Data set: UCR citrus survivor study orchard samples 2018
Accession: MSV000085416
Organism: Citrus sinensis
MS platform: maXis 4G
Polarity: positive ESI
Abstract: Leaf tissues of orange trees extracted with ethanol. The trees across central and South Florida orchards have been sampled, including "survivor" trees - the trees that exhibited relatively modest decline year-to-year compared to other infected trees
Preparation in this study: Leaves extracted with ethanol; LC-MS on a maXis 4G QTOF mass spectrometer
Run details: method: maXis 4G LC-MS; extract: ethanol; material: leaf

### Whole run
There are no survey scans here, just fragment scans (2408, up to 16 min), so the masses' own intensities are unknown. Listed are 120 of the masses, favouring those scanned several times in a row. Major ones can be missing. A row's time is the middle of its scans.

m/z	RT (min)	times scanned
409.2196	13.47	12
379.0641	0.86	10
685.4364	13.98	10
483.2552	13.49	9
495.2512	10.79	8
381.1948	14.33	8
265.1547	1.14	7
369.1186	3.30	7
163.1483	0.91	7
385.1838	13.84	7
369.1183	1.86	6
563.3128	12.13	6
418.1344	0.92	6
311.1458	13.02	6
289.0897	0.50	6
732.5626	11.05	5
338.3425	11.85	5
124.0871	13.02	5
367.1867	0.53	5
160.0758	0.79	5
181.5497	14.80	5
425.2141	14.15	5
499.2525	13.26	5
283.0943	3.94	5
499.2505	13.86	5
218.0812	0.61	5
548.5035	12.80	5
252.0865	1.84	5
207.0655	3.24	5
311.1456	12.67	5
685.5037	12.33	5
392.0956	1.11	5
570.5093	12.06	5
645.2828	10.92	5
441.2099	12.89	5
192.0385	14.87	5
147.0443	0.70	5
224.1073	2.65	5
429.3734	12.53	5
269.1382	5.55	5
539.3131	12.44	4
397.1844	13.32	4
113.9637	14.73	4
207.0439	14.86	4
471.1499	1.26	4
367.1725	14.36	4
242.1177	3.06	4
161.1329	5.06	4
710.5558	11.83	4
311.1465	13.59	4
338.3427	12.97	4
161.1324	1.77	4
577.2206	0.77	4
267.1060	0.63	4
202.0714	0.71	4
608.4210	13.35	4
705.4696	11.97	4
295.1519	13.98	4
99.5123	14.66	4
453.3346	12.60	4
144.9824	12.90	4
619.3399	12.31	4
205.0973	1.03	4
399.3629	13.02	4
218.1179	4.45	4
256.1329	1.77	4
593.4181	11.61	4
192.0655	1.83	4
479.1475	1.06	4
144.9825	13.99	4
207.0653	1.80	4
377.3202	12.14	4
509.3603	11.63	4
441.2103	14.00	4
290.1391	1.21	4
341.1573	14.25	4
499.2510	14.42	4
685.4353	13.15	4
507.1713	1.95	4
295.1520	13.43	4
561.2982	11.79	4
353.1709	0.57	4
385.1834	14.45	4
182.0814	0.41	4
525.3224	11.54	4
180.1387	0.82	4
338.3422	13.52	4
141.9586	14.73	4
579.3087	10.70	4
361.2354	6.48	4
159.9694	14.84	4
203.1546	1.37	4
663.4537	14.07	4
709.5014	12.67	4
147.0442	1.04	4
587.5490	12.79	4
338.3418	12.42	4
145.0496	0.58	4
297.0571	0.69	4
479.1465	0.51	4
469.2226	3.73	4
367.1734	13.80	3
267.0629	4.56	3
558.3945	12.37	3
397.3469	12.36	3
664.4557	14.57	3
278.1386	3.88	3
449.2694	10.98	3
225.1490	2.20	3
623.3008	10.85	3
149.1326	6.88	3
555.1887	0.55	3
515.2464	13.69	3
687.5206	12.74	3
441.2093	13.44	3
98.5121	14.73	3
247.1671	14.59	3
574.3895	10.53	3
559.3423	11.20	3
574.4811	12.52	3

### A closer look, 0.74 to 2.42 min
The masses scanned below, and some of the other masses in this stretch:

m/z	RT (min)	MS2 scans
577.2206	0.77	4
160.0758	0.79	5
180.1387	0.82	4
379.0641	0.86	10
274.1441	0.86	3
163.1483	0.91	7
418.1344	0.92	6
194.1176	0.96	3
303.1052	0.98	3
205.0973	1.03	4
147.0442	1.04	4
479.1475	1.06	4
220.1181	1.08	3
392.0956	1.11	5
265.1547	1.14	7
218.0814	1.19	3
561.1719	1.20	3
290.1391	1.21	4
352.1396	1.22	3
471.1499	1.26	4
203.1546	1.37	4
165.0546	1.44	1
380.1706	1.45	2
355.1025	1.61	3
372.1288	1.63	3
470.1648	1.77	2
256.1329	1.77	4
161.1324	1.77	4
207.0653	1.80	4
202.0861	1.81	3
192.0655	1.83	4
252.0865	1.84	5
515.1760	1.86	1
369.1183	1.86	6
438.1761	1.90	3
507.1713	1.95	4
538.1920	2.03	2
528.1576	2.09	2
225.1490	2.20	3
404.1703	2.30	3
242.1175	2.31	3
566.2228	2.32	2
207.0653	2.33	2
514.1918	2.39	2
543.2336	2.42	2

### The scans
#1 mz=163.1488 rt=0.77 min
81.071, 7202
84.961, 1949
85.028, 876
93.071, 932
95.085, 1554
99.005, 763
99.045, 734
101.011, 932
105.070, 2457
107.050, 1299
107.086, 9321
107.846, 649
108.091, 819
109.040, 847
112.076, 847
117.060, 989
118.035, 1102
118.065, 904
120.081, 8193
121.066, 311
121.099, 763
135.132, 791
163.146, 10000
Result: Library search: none. Formula: undetermined. Mass differences fit C4H8 to 107.086, C5H8 to 95.085. Fragments with one fitting formula: 107.086 C8H11+, 105.070 C8H9+, 95.085 C7H11+, 81.071 C6H9+.

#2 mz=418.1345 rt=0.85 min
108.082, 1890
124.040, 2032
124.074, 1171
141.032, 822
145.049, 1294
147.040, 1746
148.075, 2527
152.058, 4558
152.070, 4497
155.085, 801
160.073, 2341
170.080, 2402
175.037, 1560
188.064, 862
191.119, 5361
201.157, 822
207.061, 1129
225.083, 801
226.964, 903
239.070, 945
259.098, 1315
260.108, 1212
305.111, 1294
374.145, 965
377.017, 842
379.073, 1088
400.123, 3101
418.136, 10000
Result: Best ion formula, uncertain: C17H24NO11+. A better scan would help confirm this.

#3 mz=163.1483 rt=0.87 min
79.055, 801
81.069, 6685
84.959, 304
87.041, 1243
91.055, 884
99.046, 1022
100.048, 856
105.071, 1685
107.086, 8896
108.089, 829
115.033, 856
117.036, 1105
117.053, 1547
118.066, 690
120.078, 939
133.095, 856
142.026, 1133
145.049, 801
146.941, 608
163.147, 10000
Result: The ion is C12H19+. A better scan would help confirm this.
Assigned peaks: 81.069: C6H9+ loss of C6H10; 91.055: C7H7+ loss of C5H12; 105.071: C8H9+ loss of C4H10; 107.086: C8H11+ loss of C4H8; 163.147: C12H19+ (precursor)

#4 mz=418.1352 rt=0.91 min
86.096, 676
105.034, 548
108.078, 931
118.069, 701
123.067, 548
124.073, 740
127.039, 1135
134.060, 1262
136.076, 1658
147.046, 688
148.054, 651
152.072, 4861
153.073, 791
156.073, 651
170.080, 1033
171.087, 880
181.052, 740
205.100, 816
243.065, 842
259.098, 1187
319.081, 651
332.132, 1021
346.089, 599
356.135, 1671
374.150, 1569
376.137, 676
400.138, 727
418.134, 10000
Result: C17H24NO11+; most likely C17H23NO11 as [M+H]+. No structure assigned.

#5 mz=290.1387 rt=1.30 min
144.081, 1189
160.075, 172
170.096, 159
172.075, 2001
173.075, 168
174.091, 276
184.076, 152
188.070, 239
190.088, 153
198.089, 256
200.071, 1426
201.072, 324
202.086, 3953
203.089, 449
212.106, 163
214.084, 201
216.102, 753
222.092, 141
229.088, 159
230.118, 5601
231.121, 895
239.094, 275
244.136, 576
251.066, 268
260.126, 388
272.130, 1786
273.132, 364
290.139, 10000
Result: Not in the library, but it fragments like Dubinidine (COc1c2c(nc3ccccc13)OC(C(C)(O)CO)C2) offset by +14.0157 = +CH2. Ion C16H20NO4+, neutral C16H19NO4. Likely change: one more CH2 (methylated form or homolog). The link is tentative.
Assigned peaks: 144.081: C10H10N+; 160.075: C10H10NO+; 170.096: C12H12N+; 172.075: C11H10NO+; 174.091: C11H12NO+; 184.076: C12H10NO+; 188.070: C11H10NO2+; 200.071: C12H10NO2+ loss of C4H10O2; 202.086: C12H12NO2+ loss of C4H8O2; 212.106: C14H14NO+ loss of C2H6O3; 216.102: C13H14NO2+ loss of C3H6O2; 222.092: C15H12NO+; 230.118: C14H16NO2+ loss of C2H4O2; 290.139: C16H20NO4+ (precursor)

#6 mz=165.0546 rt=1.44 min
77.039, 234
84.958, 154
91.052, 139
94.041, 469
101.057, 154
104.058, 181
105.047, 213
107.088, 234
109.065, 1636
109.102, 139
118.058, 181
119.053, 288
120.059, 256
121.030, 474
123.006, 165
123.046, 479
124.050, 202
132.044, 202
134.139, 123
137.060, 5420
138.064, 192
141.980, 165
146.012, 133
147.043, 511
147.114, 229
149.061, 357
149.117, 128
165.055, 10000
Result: The ion is C9H9O3+.
Assigned peaks: 77.039: C6H5+ loss of C3H4O3; 109.065: C7H9O+ loss of C2O2; 137.060: C8H9O2+ loss of CO; 147.043: C9H7O2+ loss of H2O; 165.055: C9H9O3+ (precursor)

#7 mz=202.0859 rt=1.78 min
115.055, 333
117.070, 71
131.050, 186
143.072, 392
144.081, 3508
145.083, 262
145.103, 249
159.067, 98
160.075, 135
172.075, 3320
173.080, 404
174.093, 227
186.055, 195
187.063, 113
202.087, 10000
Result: The ion is C12H12NO2+.
Assigned peaks: 115.055: C9H7+ loss of C3H5NO2; 131.050: C9H7O+ loss of C3H5NO; 143.072: C10H9N+•; 144.081: C10H10N+ loss of C2H2O2; 172.075: C11H10NO+ loss of CH2O; 186.055: C11H8NO2+ loss of CH4; 202.087: C12H12NO2+ (precursor)

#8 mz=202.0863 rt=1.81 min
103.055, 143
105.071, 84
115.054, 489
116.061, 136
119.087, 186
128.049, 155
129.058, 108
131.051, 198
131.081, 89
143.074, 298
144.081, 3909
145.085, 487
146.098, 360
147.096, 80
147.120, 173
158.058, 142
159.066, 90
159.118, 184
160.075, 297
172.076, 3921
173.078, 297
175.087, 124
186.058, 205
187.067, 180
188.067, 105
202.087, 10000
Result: The ion is C12H12NO2+.
Assigned peaks: 115.054: C9H7+ loss of C3H5NO2; 144.081: C10H10N+ loss of C2H2O2; 160.075: C10H10NO+ loss of C2H2O; 172.076: C11H10NO+ loss of CH2O; 202.087: C12H12NO2+ (precursor)

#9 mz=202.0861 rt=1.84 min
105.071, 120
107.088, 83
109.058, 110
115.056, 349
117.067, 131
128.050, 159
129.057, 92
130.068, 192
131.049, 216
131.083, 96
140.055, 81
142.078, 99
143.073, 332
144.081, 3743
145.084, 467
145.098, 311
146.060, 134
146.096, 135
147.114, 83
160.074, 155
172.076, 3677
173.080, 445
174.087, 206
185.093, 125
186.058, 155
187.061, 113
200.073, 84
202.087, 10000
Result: The ion is C12H12NO2+.
Assigned peaks: 128.050: C9H6N+ loss of C3H6O2; 131.049: C9H7O+ loss of C3H5NO; 144.081: C10H10N+ loss of C2H2O2; 172.076: C11H10NO+ loss of CH2O; 202.087: C12H12NO2+ (precursor)

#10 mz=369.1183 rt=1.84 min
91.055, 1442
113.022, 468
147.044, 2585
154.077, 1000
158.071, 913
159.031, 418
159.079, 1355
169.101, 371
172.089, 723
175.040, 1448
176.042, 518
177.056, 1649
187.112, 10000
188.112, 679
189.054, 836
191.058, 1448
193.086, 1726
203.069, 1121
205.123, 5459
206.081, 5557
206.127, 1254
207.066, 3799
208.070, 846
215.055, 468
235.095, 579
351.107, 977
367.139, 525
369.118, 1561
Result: The ion is C17H21O9+.
Assigned peaks: 91.055: C7H7+; 147.044: C9H7O2+; 187.112: C13H15O+; 189.054: C11H9O3+; 193.086: C11H13O3+; 205.123: C13H17O2+; 207.066: C11H11O4+; 215.055: C9H11O6+; 351.107: C17H19O8+ loss of H2O; 369.118: C17H21O9+ (precursor)

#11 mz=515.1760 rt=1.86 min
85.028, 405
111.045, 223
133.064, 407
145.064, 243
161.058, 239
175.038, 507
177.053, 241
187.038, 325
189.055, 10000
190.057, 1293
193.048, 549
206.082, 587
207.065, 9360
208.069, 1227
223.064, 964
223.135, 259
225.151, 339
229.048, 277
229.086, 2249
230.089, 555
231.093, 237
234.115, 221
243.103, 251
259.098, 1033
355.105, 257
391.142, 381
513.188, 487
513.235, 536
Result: The ion is C23H31O13+.
Assigned peaks: 85.028: C4H5O2+; 175.038: C10H7O3+; 189.055: C11H9O3+; 207.065: C11H11O4+; 229.086: C14H13O3+; 259.098: C15H15O4+

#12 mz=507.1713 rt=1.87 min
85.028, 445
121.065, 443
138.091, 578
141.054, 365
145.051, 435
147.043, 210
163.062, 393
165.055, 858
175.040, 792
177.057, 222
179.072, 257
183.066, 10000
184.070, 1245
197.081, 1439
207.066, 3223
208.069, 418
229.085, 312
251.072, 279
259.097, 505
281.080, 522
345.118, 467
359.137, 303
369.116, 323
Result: C21H31O14+; most likely C21H30O14 as [M+H]+. No structure assigned.
Assigned peaks: 85.028: C4H5O2+; 121.065: C8H9O+; 165.055: C9H9O3+; 175.040: C10H7O3+; 183.066: C9H11O4+; 197.081: C10H13O4+; 207.066: C11H11O4+; 259.097: C15H15O4+; 345.118: C15H21O9+

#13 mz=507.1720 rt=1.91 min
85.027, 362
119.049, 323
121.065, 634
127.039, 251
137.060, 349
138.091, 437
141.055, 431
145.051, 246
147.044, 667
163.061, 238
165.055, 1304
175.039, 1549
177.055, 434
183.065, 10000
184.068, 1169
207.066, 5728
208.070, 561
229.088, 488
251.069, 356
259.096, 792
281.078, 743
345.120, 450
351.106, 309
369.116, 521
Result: C21H31O14+; most likely C21H30O14 as [M+H]+. No structure assigned.
Assigned peaks: 121.065: C8H9O+; 141.055: C7H9O3+; 147.044: C9H7O2+; 165.055: C9H9O3+; 175.039: C10H7O3+; 177.055: C10H9O3+; 183.065: C9H11O4+; 207.066: C11H11O4+; 259.096: C15H15O4+

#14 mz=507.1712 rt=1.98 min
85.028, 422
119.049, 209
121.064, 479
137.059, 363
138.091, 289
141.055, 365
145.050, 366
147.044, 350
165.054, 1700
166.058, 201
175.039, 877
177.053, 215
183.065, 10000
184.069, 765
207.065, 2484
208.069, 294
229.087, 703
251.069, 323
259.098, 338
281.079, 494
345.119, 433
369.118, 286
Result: C21H31O14+; most likely C21H30O14 as [M+H]+. No structure assigned.
Assigned peaks: 85.028: C4H5O2+; 121.064: C8H9O+; 165.054: C9H9O3+; 175.039: C10H7O3+; 183.065: C9H11O4+; 207.065: C11H11O4+; 345.119: C15H21O9+

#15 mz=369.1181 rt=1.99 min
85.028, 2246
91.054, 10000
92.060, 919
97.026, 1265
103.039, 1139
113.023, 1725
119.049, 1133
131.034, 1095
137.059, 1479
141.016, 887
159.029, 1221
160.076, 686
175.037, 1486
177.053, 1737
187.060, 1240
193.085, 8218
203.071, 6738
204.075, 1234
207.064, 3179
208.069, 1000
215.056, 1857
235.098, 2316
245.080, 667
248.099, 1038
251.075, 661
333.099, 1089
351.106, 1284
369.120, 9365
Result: The ion is C17H21O9+.
Assigned peaks: 85.028: C4H5O2+; 91.054: C7H7+; 103.039: C4H7O3+; 113.023: C5H5O3+; 119.049: C8H7O+; 131.034: C5H7O4+; 137.059: C8H9O2+; 159.029: C6H7O5+; 187.060: C8H11O5+; 193.085: C11H13O3+; 207.064: C11H11O4+; 245.080: C14H13O4+; 251.075: C9H15O8+; 351.106: C17H19O8+ loss of H2O; 369.120: C17H21O9+ (precursor)

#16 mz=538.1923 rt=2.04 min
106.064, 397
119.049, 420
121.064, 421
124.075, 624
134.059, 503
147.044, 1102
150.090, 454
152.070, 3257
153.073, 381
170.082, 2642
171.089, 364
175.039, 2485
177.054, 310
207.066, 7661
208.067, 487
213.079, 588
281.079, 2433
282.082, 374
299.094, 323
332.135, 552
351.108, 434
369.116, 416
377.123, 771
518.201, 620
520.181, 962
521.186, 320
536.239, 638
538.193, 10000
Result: C25H32NO12+; most likely C25H31NO12 as [M+H]+. No structure assigned.
Assigned peaks: 119.049: C8H7O+; 121.064: C8H9O+; 124.075: C7H10NO+; 147.044: C9H7O2+; 152.070: C8H10NO2+; 170.082: C8H12NO3+; 175.039: C10H7O3+; 177.054: C10H9O3+; 207.066: C11H11O4+; 281.079: C17H13O4+; 332.135: C14H22NO8+; 351.108: C17H19O8+; 369.116: C17H21O9+; 377.123: C19H21O8+; 520.181: C25H30NO11+ loss of H2O; 538.193: C25H32NO12+ (precursor)
Candidates for C25H31NO12 [M+H]+, with the chance of each: 18% COc1cc(C=CC(=O)OCC2OC(OCc3cnc(C)c(O)c3CO)C(O)C(O)C2O)cc(OC)c1O (in silico); 82% none of these

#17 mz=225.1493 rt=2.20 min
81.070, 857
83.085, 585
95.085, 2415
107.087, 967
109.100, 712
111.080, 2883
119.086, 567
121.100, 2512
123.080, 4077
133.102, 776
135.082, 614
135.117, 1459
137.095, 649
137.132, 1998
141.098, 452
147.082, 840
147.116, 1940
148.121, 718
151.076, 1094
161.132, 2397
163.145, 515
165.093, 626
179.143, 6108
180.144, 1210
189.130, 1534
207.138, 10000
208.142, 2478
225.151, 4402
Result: C13H21O3+; most likely C13H20O3 as [M+H]+. No structure assigned.
Assigned peaks: 81.070: C6H9+; 83.085: C6H11+; 95.085: C7H11+; 109.100: C8H13+; 111.080: C7H11O+; 119.086: C9H11+; 121.100: C9H13+; 123.080: C8H11O+; 135.117: C10H15+ loss of C3H6O3; 137.132: C10H17+ loss of C3H4O3; 147.116: C11H15+ loss of C2H6O3; 161.132: C12H17+ loss of CH2O2 + H2O; 179.143: C12H19O+ loss of CH2O2; 207.138: C13H19O2+ loss of H2O; 225.151: C13H21O3+ (precursor)

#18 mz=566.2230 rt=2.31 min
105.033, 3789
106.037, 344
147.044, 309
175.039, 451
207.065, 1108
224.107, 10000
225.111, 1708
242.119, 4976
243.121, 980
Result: The ion is C27H36NO12+.
Assigned peaks: 105.033: C7H5O+; 175.039: C10H7O3+; 207.065: C11H11O4+; 224.107: C15H14NO+; 242.119: C15H16NO2+

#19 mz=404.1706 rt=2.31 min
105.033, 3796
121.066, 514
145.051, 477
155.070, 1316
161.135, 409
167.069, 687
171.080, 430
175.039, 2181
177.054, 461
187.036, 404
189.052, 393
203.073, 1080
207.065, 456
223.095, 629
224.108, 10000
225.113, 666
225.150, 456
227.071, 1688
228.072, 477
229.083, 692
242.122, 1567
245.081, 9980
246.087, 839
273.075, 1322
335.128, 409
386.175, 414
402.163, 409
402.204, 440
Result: C21H26NO7+; most likely C21H25NO7 as [M+H]+. No structure assigned.
Assigned peaks: 105.033: C7H5O+; 155.070: C8H11O3+; 167.069: C9H11O3+; 171.080: C12H11O+; 175.039: C10H7O3+; 177.054: C10H9O3+; 203.073: C15H9N+•; 207.065: C11H11O4+; 224.108: C15H14NO+; 245.081: C14H13O4+; 273.075: C15H13O5+
Candidates for C21H25NO7 [M+H]+, with the chance of each: 49% O=C(NCC(OC1OC(CO)C(O)C(O)C1O)c1ccccc1)c1ccccc1; 51% none of these

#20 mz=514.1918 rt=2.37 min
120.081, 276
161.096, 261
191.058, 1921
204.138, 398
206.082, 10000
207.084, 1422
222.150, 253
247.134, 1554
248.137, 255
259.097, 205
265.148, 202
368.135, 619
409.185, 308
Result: C23H32NO12+; most likely C23H31NO12 as [M+H]+. No structure assigned. Likely class: Quinolines and derivatives.
Assigned peaks: 191.058: C10H9NO3+•; 206.082: C11H12NO3+; 247.134: C15H19O3+; 368.135: C17H22NO8+
Candidates for C23H31NO12 [M+H]+, with the chance of each: 14% COc1cc(=O)n(C)c2c(OC3OC(COC4OC(C)C(O)C(O)C4O)C(O)C(O)C3O)cccc12 (in silico); 86% none of these

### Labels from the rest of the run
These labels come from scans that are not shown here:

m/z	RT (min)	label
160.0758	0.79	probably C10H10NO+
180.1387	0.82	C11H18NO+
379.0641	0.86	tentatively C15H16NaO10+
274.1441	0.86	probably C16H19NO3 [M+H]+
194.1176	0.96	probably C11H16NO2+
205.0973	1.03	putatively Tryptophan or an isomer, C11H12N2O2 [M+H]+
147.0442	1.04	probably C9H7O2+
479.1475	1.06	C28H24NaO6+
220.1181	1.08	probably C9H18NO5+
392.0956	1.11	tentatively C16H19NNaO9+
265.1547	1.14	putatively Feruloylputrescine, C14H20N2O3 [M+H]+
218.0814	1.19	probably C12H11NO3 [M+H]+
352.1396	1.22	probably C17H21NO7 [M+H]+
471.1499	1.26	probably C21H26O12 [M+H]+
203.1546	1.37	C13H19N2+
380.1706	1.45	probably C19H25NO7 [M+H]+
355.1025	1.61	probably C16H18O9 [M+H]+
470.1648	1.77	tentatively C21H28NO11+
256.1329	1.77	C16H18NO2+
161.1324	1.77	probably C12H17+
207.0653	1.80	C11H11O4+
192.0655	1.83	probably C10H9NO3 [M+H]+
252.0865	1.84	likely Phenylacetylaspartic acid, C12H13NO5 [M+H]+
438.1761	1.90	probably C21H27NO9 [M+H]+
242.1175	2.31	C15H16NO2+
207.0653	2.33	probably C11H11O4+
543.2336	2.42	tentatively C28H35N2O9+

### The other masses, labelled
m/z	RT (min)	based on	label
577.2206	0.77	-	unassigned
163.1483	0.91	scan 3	probably C12H19+
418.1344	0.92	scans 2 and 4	probably C17H23NO11 [M+H]+
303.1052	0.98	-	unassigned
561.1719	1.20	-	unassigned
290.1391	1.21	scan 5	C16H20NO4+
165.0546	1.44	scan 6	C9H9O3+
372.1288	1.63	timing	probably [M+NH4]+ of the molecule that gives 355.1025 (C16H18O9)
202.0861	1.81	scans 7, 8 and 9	C12H12NO2+
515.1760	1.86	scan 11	C23H31O13+
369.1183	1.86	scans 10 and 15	C17H21O9+
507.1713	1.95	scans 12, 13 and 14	probably C21H30O14 [M+H]+
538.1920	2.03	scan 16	probably C25H31NO12 [M+H]+
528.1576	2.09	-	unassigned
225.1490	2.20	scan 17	probably C13H20O3 [M+H]+
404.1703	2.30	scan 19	probably C21H25NO7 [M+H]+
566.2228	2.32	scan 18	C27H36NO12+
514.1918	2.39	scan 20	probably C23H31NO12 [M+H]+

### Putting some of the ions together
- At 1.61 min, 2 masses probably come from one molecule, C16H18O9: 355.1025 [M+H]+ and 372.1288 [M+NH4]+.